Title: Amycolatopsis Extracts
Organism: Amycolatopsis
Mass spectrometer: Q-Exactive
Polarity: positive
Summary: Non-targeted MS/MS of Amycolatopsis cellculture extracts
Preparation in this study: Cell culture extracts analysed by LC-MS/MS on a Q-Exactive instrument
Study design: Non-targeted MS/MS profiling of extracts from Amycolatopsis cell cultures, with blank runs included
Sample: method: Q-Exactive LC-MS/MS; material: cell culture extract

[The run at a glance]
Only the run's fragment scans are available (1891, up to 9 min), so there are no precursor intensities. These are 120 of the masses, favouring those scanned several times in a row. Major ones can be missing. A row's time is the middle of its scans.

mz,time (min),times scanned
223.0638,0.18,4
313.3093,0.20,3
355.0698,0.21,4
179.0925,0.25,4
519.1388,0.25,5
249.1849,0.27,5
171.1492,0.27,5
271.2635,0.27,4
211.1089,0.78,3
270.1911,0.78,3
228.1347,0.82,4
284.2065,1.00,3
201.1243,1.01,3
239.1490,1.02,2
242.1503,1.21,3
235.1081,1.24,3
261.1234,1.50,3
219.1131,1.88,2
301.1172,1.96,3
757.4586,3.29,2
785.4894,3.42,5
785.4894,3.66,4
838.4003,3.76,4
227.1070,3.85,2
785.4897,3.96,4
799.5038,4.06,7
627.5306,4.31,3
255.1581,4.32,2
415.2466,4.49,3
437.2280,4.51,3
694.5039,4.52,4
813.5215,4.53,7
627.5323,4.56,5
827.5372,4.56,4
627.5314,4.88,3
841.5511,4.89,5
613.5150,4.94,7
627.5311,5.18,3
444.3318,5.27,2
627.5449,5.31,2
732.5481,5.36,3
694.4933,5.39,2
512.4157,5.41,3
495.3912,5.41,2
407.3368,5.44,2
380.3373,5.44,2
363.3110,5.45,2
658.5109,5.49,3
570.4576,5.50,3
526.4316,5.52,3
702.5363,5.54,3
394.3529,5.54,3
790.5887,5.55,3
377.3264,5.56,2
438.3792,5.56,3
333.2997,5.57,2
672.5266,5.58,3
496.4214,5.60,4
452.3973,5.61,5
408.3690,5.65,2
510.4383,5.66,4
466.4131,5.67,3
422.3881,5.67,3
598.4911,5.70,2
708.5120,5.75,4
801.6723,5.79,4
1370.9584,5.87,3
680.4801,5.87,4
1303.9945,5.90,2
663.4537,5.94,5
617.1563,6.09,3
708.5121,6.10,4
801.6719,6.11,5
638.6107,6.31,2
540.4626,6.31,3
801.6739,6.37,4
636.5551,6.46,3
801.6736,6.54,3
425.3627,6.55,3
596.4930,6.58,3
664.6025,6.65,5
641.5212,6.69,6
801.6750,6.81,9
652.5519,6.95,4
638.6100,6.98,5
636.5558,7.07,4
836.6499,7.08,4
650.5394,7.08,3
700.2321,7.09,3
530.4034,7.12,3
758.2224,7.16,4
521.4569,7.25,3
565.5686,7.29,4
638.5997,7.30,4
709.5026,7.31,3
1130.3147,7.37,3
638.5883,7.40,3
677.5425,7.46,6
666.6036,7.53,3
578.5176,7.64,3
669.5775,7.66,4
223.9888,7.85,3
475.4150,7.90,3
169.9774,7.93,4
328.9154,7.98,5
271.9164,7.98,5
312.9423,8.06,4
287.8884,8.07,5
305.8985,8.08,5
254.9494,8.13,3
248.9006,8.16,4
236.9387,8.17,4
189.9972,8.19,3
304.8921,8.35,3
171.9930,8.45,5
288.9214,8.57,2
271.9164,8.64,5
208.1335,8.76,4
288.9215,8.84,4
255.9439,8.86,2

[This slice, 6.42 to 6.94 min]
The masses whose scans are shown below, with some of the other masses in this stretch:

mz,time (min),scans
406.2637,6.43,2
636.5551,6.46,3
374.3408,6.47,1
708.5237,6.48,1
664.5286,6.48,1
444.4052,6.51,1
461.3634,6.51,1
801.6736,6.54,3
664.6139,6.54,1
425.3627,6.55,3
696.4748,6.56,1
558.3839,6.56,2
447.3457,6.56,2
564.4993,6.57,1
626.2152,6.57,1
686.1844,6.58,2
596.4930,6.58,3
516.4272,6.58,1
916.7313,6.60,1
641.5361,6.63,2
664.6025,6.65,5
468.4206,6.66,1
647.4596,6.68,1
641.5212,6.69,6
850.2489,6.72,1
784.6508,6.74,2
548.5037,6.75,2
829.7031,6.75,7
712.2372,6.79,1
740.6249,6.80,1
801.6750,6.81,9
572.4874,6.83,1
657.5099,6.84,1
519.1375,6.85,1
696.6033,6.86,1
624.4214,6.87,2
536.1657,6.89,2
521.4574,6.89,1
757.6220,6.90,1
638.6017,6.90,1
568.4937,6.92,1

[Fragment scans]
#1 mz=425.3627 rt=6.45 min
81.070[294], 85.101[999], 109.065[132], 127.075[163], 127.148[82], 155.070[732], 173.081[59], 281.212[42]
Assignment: Likely DINCH, CC(C)CCCCCCOC(=O)C1CCCCC1C(=O)OCCCCCCC(C)C (C26H48O4, [M+H]+). (p = 0.82). Likely class: Fatty Acyls.
Candidates for C26H48O4 [M+H]+, with the chance of each: DINCH, CC(C)CCCCCCOC(=O)C1CCCCC1C(=O)OCCCCCCC(C)C, p=0.82; dinonyl cyclohexane-1,2-dicarboxylate, CCCCCCCCCOC(=O)C1CCCCC1C(=O)OCCCCCCCCC, p=0.04; not listed, p=0.14
Peaks: 281.212 C17H29O3+ (*C(=O)C1CCCCC1C(=O)OCCCCCCC(C)C); 173.081 C8H13O4+; 155.070 C8H11O3+; 127.148 C9H19+ (*CCCCCCC(C)C); 127.075 C7H11O2+; 109.065 C7H9O+; 85.101 C6H13+ (*CCCC(C)C); 81.070 C6H9+

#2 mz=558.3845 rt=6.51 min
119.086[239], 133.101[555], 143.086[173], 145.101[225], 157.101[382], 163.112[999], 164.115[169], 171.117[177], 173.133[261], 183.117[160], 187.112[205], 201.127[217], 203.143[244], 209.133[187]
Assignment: Small ions: 173.133 C13H17+, 171.117 C13H15+, 157.101 C12H13+, 145.101 C11H13+, 143.086 C11H11+, 133.101 C10H13+, 119.086 C9H11+. No formula scored well. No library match.

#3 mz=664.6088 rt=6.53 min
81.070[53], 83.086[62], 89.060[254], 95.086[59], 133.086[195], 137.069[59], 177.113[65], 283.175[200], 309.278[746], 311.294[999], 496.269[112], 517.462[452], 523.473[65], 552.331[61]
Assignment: Small ions: 95.086 C7H11+, 89.060 C4H9O2+, 83.086 C6H11+, 81.070 C6H9+. Commonly read as 89.060 (polyethylene glycol unit), though other structures fit. No formula scored well. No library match.

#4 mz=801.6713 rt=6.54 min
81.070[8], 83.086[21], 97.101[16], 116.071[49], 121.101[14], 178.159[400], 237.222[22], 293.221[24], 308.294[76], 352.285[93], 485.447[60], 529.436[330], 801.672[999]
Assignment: Small ions: 116.071 C5H10NO2+, 83.086 C6H11+. No formula scored well. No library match.

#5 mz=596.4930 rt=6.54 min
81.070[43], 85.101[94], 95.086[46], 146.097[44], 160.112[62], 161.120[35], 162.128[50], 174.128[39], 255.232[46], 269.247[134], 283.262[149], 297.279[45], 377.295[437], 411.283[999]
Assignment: Small ions: 160.112 C11H14N+, 85.101 C6H13+. No formula scored well. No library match.

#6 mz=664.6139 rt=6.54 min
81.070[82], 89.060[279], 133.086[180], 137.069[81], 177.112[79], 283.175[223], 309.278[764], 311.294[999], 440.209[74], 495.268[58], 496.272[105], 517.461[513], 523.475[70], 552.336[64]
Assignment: Small ions: 89.060 C4H9O2+, 81.070 C6H9+. Commonly read as 89.060 (polyethylene glycol unit), though other structures fit. No formula scored well. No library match.

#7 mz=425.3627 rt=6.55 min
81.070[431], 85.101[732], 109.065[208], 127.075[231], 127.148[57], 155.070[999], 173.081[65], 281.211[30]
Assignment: Likely DINCH, CC(C)CCCCCCOC(=O)C1CCCCC1C(=O)OCCCCCCC(C)C (C26H48O4, [M+H]+). (p = 0.82).
Candidates for C26H48O4 [M+H]+, with the chance of each: DINCH, CC(C)CCCCCCOC(=O)C1CCCCC1C(=O)OCCCCCCC(C)C, p=0.82; dinonyl cyclohexane-1,2-dicarboxylate, CCCCCCCCCOC(=O)C1CCCCC1C(=O)OCCCCCCCCC, p=0.04; not listed, p=0.14
Peaks: 173.081 C8H13O4+; 155.070 C8H11O3+; 127.148 C9H19+ (*CCCCCCC(C)C); 127.075 C7H11O2+; 109.065 C7H9O+; 85.101 C6H13+ (*CCCC(C)C); 81.070 C6H9+

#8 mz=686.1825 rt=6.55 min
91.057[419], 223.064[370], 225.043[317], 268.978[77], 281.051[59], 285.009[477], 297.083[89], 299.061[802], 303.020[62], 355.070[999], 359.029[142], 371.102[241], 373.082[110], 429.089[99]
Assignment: Reads as siloxane background ion. (p = 0.95)

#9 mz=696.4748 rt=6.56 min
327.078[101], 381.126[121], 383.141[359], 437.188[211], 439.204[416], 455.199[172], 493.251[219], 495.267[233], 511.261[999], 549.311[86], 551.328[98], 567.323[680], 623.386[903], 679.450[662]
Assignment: Best ion formula, uncertain: C42H67NO5P+. (p = 0.62).
Peaks: 679.450 C42H64O5P+ (loss of NH3); 623.386 C38H56O5P+ (loss of C4H11N); 567.323 C34H48O5P+ (loss of C8H19N); 551.328 C34H48O4P+ (loss of C8H19NO); 511.261 C30H40O5P+ (loss of C12H27N); 495.267 C30H40O4P+; 455.199 C26H32O5P+; 439.204 C26H32O4P+; 383.141 C22H24O4P+; 327.078 C18H16O4P+

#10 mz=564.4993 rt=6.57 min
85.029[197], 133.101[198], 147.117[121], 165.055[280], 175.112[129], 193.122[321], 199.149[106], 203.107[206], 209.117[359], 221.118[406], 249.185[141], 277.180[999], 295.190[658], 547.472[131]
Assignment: Ion C35H66NO4+, likely [M+NH4]+ of C35H62O4; structure open. (p = 0.98).
Peaks: 547.472 C35H63O4+ (loss of NH3); 295.190 C17H27O4+; 277.180 C17H25O3+; 249.185 C16H25O2+; 221.118 C13H17O3+; 209.117 C12H17O3+; 203.107 C13H15O2+; 199.149 C15H19+; 193.122 C12H17O2+; 175.112 C12H15O+; 165.055 C9H9O3+; 147.117 C11H15+; 133.101 C10H13+; 85.029 C4H5O2+

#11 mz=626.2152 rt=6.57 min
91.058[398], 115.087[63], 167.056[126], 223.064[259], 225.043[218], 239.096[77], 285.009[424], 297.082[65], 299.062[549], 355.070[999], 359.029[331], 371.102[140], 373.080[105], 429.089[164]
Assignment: Reads as siloxane background ion. (p = 0.95)

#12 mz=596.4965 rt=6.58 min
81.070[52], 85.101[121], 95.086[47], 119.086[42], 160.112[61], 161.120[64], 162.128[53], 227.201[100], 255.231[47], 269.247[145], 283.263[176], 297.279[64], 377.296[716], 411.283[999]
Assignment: Small ions: 162.128 C11H16N+, 160.112 C11H14N+, 85.101 C6H13+, 81.070 C6H9+. No formula scored well. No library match.

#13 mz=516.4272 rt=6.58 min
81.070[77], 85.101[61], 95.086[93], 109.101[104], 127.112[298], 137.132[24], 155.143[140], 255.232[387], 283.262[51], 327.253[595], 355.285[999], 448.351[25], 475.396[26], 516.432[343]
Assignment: Composition C29H58NO6+; not identified further. (p = 1.00). Likely class: Glycerolipids.
Peaks: 516.432 C29H58NO6+ precursor; 355.285 C21H39O4+ (loss of C8H19NO2); 327.253 C19H35O4+ (loss of C10H23NO2); 283.262 C18H35O2+; 255.232 C16H31O2+; 155.143 C10H19O+; 127.112 C8H15O+; 109.101 C8H13+; 95.086 C7H11+; 85.101 C6H13+; 81.070 C6H9+

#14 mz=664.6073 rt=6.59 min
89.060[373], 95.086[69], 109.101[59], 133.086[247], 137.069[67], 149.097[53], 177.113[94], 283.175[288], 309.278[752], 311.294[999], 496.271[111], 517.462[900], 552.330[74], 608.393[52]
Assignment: Small ions: 149.097 C10H13O+, 109.101 C8H13+, 95.086 C7H11+, 89.060 C4H9O2+. Commonly read as 89.060 (polyethylene glycol unit), though other structures fit. No formula scored well. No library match.

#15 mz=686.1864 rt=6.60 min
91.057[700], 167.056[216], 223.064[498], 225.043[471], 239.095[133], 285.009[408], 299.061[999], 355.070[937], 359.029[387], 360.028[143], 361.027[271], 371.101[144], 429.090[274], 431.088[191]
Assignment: Reads as siloxane background ion. (p = 0.95)

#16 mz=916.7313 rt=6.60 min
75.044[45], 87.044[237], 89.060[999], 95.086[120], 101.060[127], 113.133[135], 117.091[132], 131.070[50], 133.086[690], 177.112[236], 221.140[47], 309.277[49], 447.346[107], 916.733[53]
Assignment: Small ions: 113.133 C8H17+, 101.060 C5H9O2+, 95.086 C7H11+, 89.060 C4H9O2+, 87.044 C4H7O2+. Commonly read as 89.060 (polyethylene glycol unit), though other structures fit. No formula scored well. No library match.

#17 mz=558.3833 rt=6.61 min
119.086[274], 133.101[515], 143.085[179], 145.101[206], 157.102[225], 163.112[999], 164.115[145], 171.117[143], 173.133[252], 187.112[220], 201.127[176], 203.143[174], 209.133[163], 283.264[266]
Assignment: Small ions: 173.133 C13H17+, 171.117 C13H15+, 163.112 C11H15O+, 157.102 C12H13+, 145.101 C11H13+, 143.085 C11H11+, 133.101 C10H13+, 119.086 C9H11+. No formula scored well. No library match.

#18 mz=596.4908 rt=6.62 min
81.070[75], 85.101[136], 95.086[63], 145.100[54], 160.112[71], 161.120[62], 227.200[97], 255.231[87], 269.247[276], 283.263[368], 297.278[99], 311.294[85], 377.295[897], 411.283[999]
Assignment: Composition C35H66NO6+; not identified further. This scan alone may not settle the call.

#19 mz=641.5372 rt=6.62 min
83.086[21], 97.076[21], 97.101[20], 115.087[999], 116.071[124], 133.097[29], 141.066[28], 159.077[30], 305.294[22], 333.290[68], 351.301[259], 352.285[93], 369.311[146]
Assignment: Small ions: 116.071 C5H10NO2+, 115.087 C5H11N2O+. Tentative formulas, best first: C39H69N4O3+, score 0.09. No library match.

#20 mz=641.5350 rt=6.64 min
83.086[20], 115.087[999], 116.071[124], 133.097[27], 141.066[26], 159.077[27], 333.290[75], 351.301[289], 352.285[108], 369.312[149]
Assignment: Small ions: 116.071 C5H10NO2+, 115.087 C5H11N2O+. No formula scored well. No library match.

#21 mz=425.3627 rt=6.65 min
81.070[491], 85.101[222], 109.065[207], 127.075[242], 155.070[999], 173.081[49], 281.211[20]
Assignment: Likely DINCH, CC(C)CCCCCCOC(=O)C1CCCCC1C(=O)OCCCCCCC(C)C (C26H48O4, [M+H]+). (p = 0.82). Likely class: Fatty Acyls.
Candidates for C26H48O4 [M+H]+, with the chance of each: DINCH, CC(C)CCCCCCOC(=O)C1CCCCC1C(=O)OCCCCCCC(C)C, p=0.82; dinonyl cyclohexane-1,2-dicarboxylate, CCCCCCCCCOC(=O)C1CCCCC1C(=O)OCCCCCCCCC, p=0.04; not listed, p=0.14
Peaks: 173.081 C8H13O4+; 155.070 C8H11O3+; 127.075 C7H11O2+; 109.065 C7H9O+; 85.101 C6H13+ (*CCCC(C)C); 81.070 C6H9+

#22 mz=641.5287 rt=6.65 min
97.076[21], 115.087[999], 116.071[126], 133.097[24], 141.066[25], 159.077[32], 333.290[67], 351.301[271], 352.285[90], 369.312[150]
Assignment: Small ions: 116.071 C5H10NO2+, 115.087 C5H11N2O+. No formula scored well. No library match.

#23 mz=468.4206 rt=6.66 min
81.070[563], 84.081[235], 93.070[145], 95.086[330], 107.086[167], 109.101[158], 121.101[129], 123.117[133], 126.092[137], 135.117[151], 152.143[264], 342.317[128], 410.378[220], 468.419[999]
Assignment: Ion C32H54NO+, likely [M+H]+ of C32H53NO; structure open. (p = 0.86). Likely class: Prenol lipids.
Peaks: 468.419 C32H54NO+ precursor; 410.378 C29H48N+ (loss of C3H6O); 342.317 C24H40N+ (loss of C8H14O); 152.143 C10H18N+; 135.117 C10H15+; 126.092 C7H12NO+; 123.117 C9H15+; 121.101 C9H13+; 109.101 C8H13+; 107.086 C8H11+; 95.086 C7H11+; 93.070 C7H9+; 84.081 C5H10N+; 81.070 C6H9+

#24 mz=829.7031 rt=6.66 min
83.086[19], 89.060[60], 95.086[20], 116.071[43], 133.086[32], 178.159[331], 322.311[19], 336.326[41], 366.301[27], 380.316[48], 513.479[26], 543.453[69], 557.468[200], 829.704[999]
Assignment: Small ions: 116.071 C5H10NO2+, 95.086 C7H11+, 89.060 C4H9O2+, 83.086 C6H11+. Commonly read as 89.060 (polyethylene glycol unit), though other structures fit. No formula scored well. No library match.

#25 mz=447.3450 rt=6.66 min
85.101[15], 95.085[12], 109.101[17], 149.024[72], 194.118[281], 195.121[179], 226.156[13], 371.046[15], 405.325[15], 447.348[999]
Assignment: This mass peaks at the same time as that of scan 1, and the two masses fit one molecule, C26H48O4, as [M+H]+ there and [M+Na]+ here. Going by this scan only: Small ions: 109.101 C8H13+, 85.101 C6H13+. No formula scored well. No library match.

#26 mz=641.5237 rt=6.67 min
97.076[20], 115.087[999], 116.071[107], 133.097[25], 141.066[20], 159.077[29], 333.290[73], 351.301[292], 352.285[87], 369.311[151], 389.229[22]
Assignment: Best ion formula, uncertain: C35H69N4O6+. (p = 0.51).
Peaks: 369.311 C21H41N2O3+; 352.285 C21H38NO3+; 351.301 C21H39N2O2+; 333.290 C21H37N2O+; 116.071 C5H10NO2+; 115.087 C5H11N2O+

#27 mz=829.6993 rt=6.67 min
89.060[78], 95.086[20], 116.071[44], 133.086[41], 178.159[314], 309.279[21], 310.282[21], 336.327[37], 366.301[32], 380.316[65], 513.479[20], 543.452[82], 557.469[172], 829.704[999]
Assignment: Small ions: 133.086 C6H13O3+, 116.071 C5H10NO2+, 95.086 C7H11+, 89.060 C4H9O2+. Commonly read as 89.060 (polyethylene glycol unit), though other structures fit. No formula scored well. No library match.

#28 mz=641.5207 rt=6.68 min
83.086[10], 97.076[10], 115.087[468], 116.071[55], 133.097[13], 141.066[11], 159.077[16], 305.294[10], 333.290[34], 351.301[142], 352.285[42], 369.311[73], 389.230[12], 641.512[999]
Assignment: Small ions: 116.071 C5H10NO2+, 115.087 C5H11N2O+. No formula scored well. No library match.

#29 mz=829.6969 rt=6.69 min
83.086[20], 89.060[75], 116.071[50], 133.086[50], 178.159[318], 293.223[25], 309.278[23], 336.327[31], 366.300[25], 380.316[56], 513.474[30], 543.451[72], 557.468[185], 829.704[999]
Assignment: Small ions: 116.071 C5H10NO2+, 89.060 C4H9O2+, 83.086 C6H11+. Commonly read as 89.060 (polyethylene glycol unit), though other structures fit. No formula scored well. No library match.

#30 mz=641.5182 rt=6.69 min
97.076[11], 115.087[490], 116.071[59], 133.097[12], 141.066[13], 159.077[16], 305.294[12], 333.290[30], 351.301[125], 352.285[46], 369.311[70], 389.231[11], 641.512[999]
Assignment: Small ions: 116.071 C5H10NO2+, 115.087 C5H11N2O+. No formula scored well. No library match.

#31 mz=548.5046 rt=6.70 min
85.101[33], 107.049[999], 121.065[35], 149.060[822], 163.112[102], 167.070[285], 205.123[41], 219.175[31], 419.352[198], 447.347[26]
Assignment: [M+NH4]+ of C35H62O3; a weak lead is Irganox 1076, CCCCCCCCCCCCCCCCCCOC(=O)CCc1cc(C(C)(C)C)c(O)c(C(C)(C)C)c1 or something close to it. (p = 0.68). Likely class: Fatty Acyls.
Peaks: 419.352 C27H47O3+ (loss of C8H19N); 205.123 C13H17O2+; 167.070 C9H11O3+; 163.112 C11H15O+; 149.060 C9H9O2+; 107.049 C7H7O+

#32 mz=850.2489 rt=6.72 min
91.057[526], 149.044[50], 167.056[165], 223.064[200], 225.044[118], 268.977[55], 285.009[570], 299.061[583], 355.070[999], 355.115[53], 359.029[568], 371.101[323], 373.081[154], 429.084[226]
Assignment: Reads as siloxane background ion. (p = 0.95)

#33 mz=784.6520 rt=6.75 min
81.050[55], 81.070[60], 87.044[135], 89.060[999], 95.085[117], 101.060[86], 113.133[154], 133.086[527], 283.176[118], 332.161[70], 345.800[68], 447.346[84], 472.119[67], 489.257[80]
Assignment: Ion C42H90NO11+, likely [M+NH4]+ of C42H86O11; structure open. This scan alone may not settle the call. (p = 0.73).
Peaks: 283.176 C12H27O7+; 113.133 C8H17+; 101.060 C5H9O2+; 95.085 C7H11+; 87.044 C4H7O2+; 81.070 C6H9+

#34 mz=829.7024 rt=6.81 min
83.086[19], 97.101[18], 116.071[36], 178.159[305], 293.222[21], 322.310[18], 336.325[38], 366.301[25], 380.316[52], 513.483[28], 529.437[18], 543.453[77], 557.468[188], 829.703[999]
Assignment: Small ions: 116.071 C5H10NO2+, 97.101 C7H13+, 83.086 C6H11+. No formula scored well. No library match.

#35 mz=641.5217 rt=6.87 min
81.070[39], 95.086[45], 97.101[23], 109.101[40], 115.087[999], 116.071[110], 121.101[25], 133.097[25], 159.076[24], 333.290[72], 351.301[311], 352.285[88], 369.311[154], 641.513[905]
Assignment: Small ions: 116.071 C5H10NO2+, 115.087 C5H11N2O+. No formula scored well. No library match.

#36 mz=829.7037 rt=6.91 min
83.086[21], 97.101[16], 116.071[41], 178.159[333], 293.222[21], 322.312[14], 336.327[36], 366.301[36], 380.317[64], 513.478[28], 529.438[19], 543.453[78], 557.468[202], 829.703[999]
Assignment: Small ions: 116.071 C5H10NO2+, 83.086 C6H11+. No formula scored well. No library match.

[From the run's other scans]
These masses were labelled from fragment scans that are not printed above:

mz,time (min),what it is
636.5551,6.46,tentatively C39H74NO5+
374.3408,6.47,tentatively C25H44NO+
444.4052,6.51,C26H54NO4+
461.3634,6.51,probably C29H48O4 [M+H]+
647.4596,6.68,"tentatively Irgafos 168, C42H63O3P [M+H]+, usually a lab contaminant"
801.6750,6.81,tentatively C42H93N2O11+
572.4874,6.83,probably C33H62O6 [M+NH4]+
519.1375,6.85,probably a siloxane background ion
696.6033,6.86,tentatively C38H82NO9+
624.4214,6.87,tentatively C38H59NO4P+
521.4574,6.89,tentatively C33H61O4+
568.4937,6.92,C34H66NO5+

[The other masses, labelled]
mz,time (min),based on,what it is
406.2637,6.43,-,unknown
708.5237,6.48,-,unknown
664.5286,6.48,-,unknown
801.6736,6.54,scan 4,unknown
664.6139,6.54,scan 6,unknown
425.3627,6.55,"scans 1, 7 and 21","likely DINCH, C26H48O4 [M+H]+, usually a lab contaminant"
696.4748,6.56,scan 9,tentatively C42H67NO5P+
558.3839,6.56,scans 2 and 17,unknown
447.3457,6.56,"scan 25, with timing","probably [M+Na]+ of the molecule that gives 425.3627 (likely DINCH), usually a lab contaminant"
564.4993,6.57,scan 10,probably C35H62O4 [M+NH4]+
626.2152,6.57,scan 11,probably a siloxane background ion
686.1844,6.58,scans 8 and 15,probably a siloxane background ion
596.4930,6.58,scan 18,probably C35H66NO6+
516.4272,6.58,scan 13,C29H58NO6+
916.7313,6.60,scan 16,unknown
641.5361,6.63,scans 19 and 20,unknown
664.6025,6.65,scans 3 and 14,unknown
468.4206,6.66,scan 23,probably C32H53NO [M+H]+
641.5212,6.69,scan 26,tentatively C35H69N4O6+
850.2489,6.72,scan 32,probably a siloxane background ion
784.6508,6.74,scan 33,probably C42H86O11 [M+NH4]+
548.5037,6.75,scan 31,"tentatively Irganox 1076 or an isomer, C35H62O3 [M+NH4]+, usually a lab contaminant"
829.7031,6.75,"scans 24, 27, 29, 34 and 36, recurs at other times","unknown (perhaps background, or a peak's tail)"
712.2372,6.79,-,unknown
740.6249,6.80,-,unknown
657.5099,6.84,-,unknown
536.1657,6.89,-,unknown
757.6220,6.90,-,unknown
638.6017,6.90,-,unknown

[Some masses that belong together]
- At 6.55 min, 2 masses probably come from one molecule, likely DINCH (C26H48O4), usually a lab contaminant: 425.3627 [M+H]+ and 447.3457 [M+Na]+.